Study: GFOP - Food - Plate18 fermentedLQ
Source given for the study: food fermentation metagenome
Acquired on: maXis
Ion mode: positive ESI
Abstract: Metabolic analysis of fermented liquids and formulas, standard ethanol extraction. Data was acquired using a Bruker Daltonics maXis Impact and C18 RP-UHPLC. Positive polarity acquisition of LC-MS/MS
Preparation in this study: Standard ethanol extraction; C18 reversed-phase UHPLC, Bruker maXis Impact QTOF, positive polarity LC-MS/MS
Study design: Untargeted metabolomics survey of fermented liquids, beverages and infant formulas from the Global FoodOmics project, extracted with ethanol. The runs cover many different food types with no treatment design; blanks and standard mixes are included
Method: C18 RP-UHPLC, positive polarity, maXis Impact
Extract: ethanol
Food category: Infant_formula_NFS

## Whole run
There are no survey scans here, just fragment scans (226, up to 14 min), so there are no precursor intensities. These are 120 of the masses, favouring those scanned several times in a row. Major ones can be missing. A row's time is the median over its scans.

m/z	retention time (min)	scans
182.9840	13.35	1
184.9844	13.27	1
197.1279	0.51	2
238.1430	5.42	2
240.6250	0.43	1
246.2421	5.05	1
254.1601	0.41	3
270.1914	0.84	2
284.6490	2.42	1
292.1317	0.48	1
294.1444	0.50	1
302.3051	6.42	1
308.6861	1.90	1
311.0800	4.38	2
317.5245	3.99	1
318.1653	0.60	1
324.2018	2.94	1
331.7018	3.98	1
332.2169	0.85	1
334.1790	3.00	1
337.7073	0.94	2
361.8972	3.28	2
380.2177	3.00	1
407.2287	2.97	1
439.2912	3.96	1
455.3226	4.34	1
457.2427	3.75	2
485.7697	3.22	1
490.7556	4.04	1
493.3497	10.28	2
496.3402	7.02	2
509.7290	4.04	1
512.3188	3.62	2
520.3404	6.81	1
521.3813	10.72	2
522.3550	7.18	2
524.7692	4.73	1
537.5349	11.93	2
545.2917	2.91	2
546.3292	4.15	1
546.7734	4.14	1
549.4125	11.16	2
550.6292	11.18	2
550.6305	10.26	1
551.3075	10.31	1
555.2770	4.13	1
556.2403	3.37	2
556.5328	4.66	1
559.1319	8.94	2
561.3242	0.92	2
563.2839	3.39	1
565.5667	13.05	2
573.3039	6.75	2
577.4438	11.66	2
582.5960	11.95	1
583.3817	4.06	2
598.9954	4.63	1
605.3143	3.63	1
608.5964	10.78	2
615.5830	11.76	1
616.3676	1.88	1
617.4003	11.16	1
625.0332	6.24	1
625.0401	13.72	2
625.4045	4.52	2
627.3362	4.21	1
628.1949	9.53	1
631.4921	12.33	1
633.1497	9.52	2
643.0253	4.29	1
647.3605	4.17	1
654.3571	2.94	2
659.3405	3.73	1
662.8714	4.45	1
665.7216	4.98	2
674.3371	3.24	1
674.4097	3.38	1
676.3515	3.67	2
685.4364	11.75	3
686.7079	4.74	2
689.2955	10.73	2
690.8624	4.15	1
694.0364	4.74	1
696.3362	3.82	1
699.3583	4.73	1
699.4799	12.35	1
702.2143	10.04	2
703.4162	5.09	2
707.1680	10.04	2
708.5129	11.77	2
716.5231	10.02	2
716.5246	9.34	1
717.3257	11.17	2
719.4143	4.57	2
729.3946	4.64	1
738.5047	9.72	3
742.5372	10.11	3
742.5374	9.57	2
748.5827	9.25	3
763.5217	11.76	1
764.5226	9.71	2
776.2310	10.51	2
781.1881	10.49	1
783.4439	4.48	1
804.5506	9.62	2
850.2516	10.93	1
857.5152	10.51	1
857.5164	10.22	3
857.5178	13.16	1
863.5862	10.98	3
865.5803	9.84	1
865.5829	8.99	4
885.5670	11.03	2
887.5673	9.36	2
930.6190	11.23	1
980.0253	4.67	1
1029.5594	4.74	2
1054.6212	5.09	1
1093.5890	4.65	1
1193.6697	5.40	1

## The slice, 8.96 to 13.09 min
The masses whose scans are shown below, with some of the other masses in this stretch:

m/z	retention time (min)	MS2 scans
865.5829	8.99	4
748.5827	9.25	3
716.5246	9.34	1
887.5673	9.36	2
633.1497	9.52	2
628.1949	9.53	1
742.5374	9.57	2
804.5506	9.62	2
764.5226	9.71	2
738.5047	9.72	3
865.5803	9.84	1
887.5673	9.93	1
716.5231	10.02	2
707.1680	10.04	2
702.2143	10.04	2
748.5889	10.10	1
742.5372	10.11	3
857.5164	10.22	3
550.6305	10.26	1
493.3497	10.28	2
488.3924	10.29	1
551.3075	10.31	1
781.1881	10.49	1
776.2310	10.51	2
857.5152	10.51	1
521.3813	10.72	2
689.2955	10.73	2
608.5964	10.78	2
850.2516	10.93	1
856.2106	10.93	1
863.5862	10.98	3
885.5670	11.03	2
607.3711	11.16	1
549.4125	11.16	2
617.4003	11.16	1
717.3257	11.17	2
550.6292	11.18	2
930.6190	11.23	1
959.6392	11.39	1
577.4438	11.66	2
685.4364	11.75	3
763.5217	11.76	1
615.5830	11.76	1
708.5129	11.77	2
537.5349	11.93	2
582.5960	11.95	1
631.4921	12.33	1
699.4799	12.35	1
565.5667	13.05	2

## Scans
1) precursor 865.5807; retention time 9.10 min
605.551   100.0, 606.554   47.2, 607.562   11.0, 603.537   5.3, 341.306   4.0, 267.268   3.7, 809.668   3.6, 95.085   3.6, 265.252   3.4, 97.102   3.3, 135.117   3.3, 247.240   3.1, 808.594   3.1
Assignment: C45H86O13P+; most likely C45H85O13P as [M+H]+. No structure assigned. Class: Glycerophospholipids.
Peaks:
  607.562 C39H75O4+
  605.551 C39H73O4+
  603.537 C39H71O4+

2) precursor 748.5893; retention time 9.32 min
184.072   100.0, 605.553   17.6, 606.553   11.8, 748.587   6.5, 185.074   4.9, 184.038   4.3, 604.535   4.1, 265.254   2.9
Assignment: PC 33:0, C41H82NO8P, [M+H]+; phosphatidylcholine by its class-specific fragments.
Peaks:
  748.587 C41H83NO8P+ precursor
  605.553 C39H73O4+
  184.072 C5H15NO4P+
  184.038 C4H11NO5P+

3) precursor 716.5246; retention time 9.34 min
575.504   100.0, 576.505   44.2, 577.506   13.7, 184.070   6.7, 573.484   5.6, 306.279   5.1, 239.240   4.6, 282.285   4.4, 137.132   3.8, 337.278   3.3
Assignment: Ion formula C39H75NO8P+; adduct and structure open. Class: Glycerophospholipids.
Peaks:
  575.504 C37H67O4+
  306.279 C20H36NO+

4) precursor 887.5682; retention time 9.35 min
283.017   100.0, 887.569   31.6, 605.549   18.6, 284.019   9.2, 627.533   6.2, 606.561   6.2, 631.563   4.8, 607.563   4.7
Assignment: C45H85NaO13P+; most likely C45H85O13P as [M+Na]+. No structure assigned. Class: Glycerophospholipids.

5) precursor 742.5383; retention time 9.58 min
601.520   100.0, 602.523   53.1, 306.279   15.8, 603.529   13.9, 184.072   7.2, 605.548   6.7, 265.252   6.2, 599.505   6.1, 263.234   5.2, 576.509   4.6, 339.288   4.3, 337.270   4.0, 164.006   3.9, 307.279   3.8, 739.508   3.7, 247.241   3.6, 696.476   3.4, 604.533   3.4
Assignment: Ion formula C41H77NO8P+; adduct and structure open.
Peaks:
  605.548 C39H73O4+
  602.523 C39H70O4+•
  601.520 C39H69O4+
  599.505 C39H67O4+
  576.509 C33H71NO4P+
  339.288 C21H39O3+
  306.279 C20H36NO+
  265.252 C18H33O+
  184.072 C5H15NO4P+

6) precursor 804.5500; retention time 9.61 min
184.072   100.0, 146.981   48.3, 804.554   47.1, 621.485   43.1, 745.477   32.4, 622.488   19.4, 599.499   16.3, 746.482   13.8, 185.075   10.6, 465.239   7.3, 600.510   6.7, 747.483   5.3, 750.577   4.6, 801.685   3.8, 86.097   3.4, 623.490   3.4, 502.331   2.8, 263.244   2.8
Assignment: Ion formula C44H80NNaO8P+; adduct and structure open. Class: Glycerophospholipids.
Peaks:
  804.554 C44H80NNaO8P+ precursor
  745.477 C41H71NaO8P+ (C3H9N lost)
  146.981 C2H5NaO4P+

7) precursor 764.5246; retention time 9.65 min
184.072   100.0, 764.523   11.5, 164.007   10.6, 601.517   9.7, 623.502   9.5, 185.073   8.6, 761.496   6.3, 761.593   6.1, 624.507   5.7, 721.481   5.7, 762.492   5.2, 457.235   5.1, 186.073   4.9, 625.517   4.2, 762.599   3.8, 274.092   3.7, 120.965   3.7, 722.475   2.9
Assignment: Tentative composition C41H76NNaO8P+. Class: Glycerophospholipids.
Peaks:
  764.523 C41H76NNaO8P+ precursor
  721.481 C39H71NaO8P+ (C2H5N lost)
  624.507 C35H72NNaO4P+
  186.073 C6H13NNaO4+

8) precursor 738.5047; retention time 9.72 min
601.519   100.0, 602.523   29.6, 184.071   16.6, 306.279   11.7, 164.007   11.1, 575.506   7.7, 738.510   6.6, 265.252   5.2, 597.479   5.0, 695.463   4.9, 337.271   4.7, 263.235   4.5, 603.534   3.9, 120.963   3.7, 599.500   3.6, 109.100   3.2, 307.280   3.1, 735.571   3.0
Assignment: Tentative composition C39H74NNaO8P+.
Peaks:
  738.510 C39H74NNaO8P+ precursor
  695.463 C37H69NaO8P+ (C2H5N lost)
  575.506 C37H67O4+
  265.252 C18H33O+
  263.235 C16H32NaO+
  164.007 C2H8NNaO4P+

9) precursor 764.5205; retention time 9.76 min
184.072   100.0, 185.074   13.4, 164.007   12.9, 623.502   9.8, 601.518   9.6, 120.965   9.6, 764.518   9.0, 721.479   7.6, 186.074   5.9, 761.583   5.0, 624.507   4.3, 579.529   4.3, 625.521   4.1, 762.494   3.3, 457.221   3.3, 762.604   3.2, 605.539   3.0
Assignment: Tentative composition C41H76NNaO8P+.
Peaks:
  764.518 C41H76NNaO8P+ precursor
  721.479 C39H71NaO8P+ (C2H5N lost)
  164.007 C2H8NNaO4P+

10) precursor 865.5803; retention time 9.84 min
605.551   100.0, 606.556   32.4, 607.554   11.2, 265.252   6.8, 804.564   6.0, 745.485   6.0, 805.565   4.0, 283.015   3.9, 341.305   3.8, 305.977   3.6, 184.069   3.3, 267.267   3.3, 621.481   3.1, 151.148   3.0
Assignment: C45H86O13P+; most likely C45H85O13P as [M+H]+. No structure assigned.
Peaks:
  745.485 C36H74O13P+
  605.551 C39H73O4+
  265.252 C18H33O+

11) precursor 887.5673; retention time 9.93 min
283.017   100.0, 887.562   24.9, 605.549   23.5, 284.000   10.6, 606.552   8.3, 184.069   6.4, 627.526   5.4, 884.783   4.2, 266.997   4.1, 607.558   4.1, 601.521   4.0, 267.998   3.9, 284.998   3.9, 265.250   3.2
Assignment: C45H85NaO13P+; most likely C45H85O13P as [M+Na]+. No structure assigned. Class: Glycerophospholipids.
Peaks:
  887.562 C45H85NaO13P+ precursor
  601.521 C39H69O4+

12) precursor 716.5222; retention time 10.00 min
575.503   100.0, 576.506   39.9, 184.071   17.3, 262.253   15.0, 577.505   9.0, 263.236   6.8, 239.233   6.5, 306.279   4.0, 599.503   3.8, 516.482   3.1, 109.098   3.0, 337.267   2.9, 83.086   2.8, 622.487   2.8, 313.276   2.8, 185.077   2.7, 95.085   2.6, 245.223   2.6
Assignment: Ion formula C39H75NO8P+; adduct and structure open. Class: Glycerophospholipids.
Peaks:
  575.503 C37H67O4+
  263.236 C18H31O+
  262.253 C18H32N+

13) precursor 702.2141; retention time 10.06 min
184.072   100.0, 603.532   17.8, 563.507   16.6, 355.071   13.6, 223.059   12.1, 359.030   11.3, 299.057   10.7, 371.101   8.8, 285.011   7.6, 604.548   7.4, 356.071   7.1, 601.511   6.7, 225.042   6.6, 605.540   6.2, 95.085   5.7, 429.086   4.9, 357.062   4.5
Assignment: Likely siloxane background ion. This scan alone may not settle the call.

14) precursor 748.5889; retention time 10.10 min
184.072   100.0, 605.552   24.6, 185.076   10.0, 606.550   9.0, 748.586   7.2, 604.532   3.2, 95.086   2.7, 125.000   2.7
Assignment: Level 3: PC 33:0 | C41H82NO8P | [M+H]+.
Peaks:
  748.586 C41H83NO8P+ precursor
  605.552 C39H73O4+
  184.072 C5H15NO4P+

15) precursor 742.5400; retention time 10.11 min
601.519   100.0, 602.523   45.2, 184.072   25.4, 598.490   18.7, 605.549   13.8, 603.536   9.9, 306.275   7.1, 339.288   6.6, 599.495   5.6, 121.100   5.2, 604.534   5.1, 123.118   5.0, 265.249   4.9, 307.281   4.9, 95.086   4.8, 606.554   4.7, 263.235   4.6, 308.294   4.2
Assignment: Ion formula C41H77NO8P+; adduct and structure open. Class: Glycerophospholipids.
Peaks:
  605.549 C39H73O4+
  603.536 C39H71O4+
  601.519 C39H69O4+
  339.288 C21H39O3+
  308.294 C20H38NO+
  184.072 C5H15NO4P+
  95.086 C7H11+

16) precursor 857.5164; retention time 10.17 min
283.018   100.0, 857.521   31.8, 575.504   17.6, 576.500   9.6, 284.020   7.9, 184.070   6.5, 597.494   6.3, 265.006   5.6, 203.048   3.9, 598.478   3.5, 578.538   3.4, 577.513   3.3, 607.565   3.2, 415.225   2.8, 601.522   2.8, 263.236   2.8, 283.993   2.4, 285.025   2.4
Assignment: C43H79NaO13P+; most likely C43H79O13P as [M+Na]+. No structure assigned. Class: Glycerophospholipids.
Peaks:
  857.521 C43H79NaO13P+ precursor
  597.494 C34H71NaO4P+
  283.018 C6H13NaO9P+

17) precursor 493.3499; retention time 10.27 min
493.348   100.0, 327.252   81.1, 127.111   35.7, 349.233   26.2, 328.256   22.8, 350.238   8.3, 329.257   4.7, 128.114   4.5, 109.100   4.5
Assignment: Tentative composition C27H50NaO6+.
Peaks:
  493.348 C27H50NaO6+ precursor
  349.233 C19H34NaO4+
  127.111 C8H15O+
  109.100 C8H13+

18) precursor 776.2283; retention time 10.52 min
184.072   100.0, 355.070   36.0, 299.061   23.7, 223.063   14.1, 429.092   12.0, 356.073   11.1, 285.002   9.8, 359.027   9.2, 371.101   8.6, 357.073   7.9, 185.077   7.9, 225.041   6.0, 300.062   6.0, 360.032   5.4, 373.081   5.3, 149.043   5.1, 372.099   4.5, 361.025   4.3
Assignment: Likely siloxane background ion.

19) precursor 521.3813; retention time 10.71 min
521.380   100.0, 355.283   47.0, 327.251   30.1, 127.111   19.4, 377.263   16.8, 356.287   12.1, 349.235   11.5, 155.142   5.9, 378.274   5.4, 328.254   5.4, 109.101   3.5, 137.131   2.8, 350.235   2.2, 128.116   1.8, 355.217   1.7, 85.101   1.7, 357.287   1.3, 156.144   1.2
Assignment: Tentative composition C29H54NaO6+.
Peaks:
  521.380 C29H54NaO6+ precursor
  349.235 C19H34NaO4+
  155.142 C10H19O+
  127.111 C8H15O+
  109.101 C8H13+

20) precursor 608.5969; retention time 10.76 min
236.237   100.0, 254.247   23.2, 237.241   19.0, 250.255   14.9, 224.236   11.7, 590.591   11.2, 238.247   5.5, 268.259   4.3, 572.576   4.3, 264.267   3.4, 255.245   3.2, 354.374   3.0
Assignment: Tentatively the lipid Cer 39:1;O2 (C39H77NO3, [M+H]+).
Peaks:
  590.591 C39H76NO2+ (H2O lost)
  572.576 C39H74NO+ (2 H2O lost)
  254.247 C16H32NO+
  250.255 C17H32N+
  236.237 C16H30N+

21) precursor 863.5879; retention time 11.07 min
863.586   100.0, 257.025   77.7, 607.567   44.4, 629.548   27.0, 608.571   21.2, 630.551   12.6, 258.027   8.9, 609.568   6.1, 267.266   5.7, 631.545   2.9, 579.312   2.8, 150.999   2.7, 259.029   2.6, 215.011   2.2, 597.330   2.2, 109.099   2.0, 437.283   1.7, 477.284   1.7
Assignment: C47H84NaO12+; most likely C47H84O12 as [M+Na]+. No structure assigned. Class: Carboxylic acids and derivatives.
Peaks:
  863.586 C47H84NaO12+ precursor
  257.025 C8H10NaO8+
Candidates for C47H84O12 [M+Na]+, with the chance of each:
  CCCCCCCCCCCCCCCCCC(=O)OCC(COC(=O)C(OC(C)=O)C(OC(C)=O)C(=O)O)OC(=O)CCCCCCCCCCCCCCCCC, p=0.33
  CCCCCCCCCCCCCCCCCC(=O)OCC(COC(=O)CCCCCCCCCCCCCCCCC)OC(=O)C(OC(C)=O)C(OC(C)=O)C(=O)O, p=0.17
  not listed, p=0.50

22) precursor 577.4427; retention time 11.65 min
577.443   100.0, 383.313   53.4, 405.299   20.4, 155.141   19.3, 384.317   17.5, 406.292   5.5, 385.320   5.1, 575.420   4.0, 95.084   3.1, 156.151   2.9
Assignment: Tentative composition C33H62NaO6+.
Peaks:
  577.443 C33H62NaO6+ precursor
  405.299 C23H42NaO4+

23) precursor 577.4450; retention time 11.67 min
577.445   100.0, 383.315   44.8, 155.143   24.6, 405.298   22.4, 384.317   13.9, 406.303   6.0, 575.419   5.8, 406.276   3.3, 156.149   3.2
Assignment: Tentative composition C33H62NaO6+.
Peaks:
  577.445 C33H62NaO6+ precursor
  405.298 C23H42NaO4+
  155.143 C10H19O+

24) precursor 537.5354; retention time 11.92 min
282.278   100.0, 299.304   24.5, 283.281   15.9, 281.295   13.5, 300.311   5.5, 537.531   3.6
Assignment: Tentatively N-[2-(hexadecanoylamino)ethyl]hexadecanamide, CCCCCCCCCCCCCCCC(=O)NCCNC(=O)CCCCCCCCCCCCCCC or a related isomer (C34H68N2O2, [M+H]+). Class: Fatty Acyls.
Peaks:
  537.531 C34H69N2O2+ precursor
  299.304 C18H39N2O+
  282.278 C18H36NO+
  281.295 C18H37N2+

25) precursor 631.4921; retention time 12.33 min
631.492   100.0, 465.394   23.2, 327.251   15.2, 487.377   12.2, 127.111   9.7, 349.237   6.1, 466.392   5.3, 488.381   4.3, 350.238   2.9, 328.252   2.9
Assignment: Tentative composition C37H68NaO6+.
Peaks:
  631.492 C37H68NaO6+ precursor
  487.377 C29H52NaO4+
  349.237 C21H33O4+
  127.111 C8H15O+

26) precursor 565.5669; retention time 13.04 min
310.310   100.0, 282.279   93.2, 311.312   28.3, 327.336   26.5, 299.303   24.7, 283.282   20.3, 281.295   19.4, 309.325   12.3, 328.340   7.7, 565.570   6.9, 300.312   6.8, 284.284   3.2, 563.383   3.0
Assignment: [M+H]+ of C36H72N2O2; probably N-[2-(hexadecanoylamino)ethyl]octadecanamide, CCCCCCCCCCCCCCCCCC(=O)NCCNC(=O)CCCCCCCCCCCCCCC or a near isomer. Class: Fatty Acyls.
Peaks:
  565.570 C36H73N2O2+ precursor
  327.336 C20H43N2O+
  310.310 C20H40NO+
  309.325 C20H41N2+
  282.279 C18H36NO+
  281.295 C18H37N2+

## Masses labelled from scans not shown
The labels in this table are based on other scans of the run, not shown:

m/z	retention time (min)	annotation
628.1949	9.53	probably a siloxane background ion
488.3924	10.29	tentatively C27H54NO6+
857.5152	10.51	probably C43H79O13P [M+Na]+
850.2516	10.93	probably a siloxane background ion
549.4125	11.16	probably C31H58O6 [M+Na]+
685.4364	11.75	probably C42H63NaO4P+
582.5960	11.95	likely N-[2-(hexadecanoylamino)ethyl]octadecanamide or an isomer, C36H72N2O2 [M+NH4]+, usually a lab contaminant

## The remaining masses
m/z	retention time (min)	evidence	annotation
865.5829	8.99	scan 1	probably C45H85O13P [M+H]+
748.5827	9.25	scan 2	PC 33:0, C41H82NO8P [M+H]+
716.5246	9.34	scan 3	C39H75NO8P+
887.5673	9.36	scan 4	probably C45H85O13P [M+Na]+
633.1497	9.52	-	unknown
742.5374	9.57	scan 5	C41H77NO8P+
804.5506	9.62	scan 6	C44H80NNaO8P+
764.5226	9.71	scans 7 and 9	tentatively C41H76NNaO8P+
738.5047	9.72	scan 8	tentatively C39H74NNaO8P+
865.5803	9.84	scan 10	probably C45H85O13P [M+H]+
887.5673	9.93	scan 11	probably C45H85O13P [M+Na]+
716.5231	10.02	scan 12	C39H75NO8P+
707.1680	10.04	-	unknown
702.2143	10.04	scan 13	probably a siloxane background ion
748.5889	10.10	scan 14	PC 33:0, C41H82NO8P [M+H]+
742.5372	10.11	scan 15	C41H77NO8P+
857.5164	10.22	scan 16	probably C43H79O13P [M+Na]+
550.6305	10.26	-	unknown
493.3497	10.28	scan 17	tentatively C27H50NaO6+
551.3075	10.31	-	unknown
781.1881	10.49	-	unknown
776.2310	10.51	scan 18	probably a siloxane background ion
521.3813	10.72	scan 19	tentatively C29H54NaO6+
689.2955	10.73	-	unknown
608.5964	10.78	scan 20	tentatively Cer 39:1;O2, C39H77NO3 [M+H]+
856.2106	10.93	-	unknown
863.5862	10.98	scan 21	probably C47H84O12 [M+Na]+
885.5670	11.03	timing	probably [M+2Na-H]+ of the molecule that gives 863.5862 (C47H84O12)
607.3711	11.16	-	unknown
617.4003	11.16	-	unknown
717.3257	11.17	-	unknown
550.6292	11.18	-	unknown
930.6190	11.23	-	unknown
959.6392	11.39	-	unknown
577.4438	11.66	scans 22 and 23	tentatively C33H62NaO6+
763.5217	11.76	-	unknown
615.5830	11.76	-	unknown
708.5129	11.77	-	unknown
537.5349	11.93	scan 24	tentatively N-[2-(hexadecanoylamino)ethyl]hexadecanamide or an isomer, C34H68N2O2 [M+H]+, usually a lab contaminant
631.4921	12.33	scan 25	tentatively C37H68NaO6+
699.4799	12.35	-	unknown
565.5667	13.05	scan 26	likely N-[2-(hexadecanoylamino)ethyl]octadecanamide or an isomer, C36H72N2O2 [M+H]+, usually a lab contaminant

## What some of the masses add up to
- At 10.98 min, 2 masses probably come from one molecule, C47H84O12: 863.5862 [M+Na]+ and 885.5670 [M+2Na-H]+.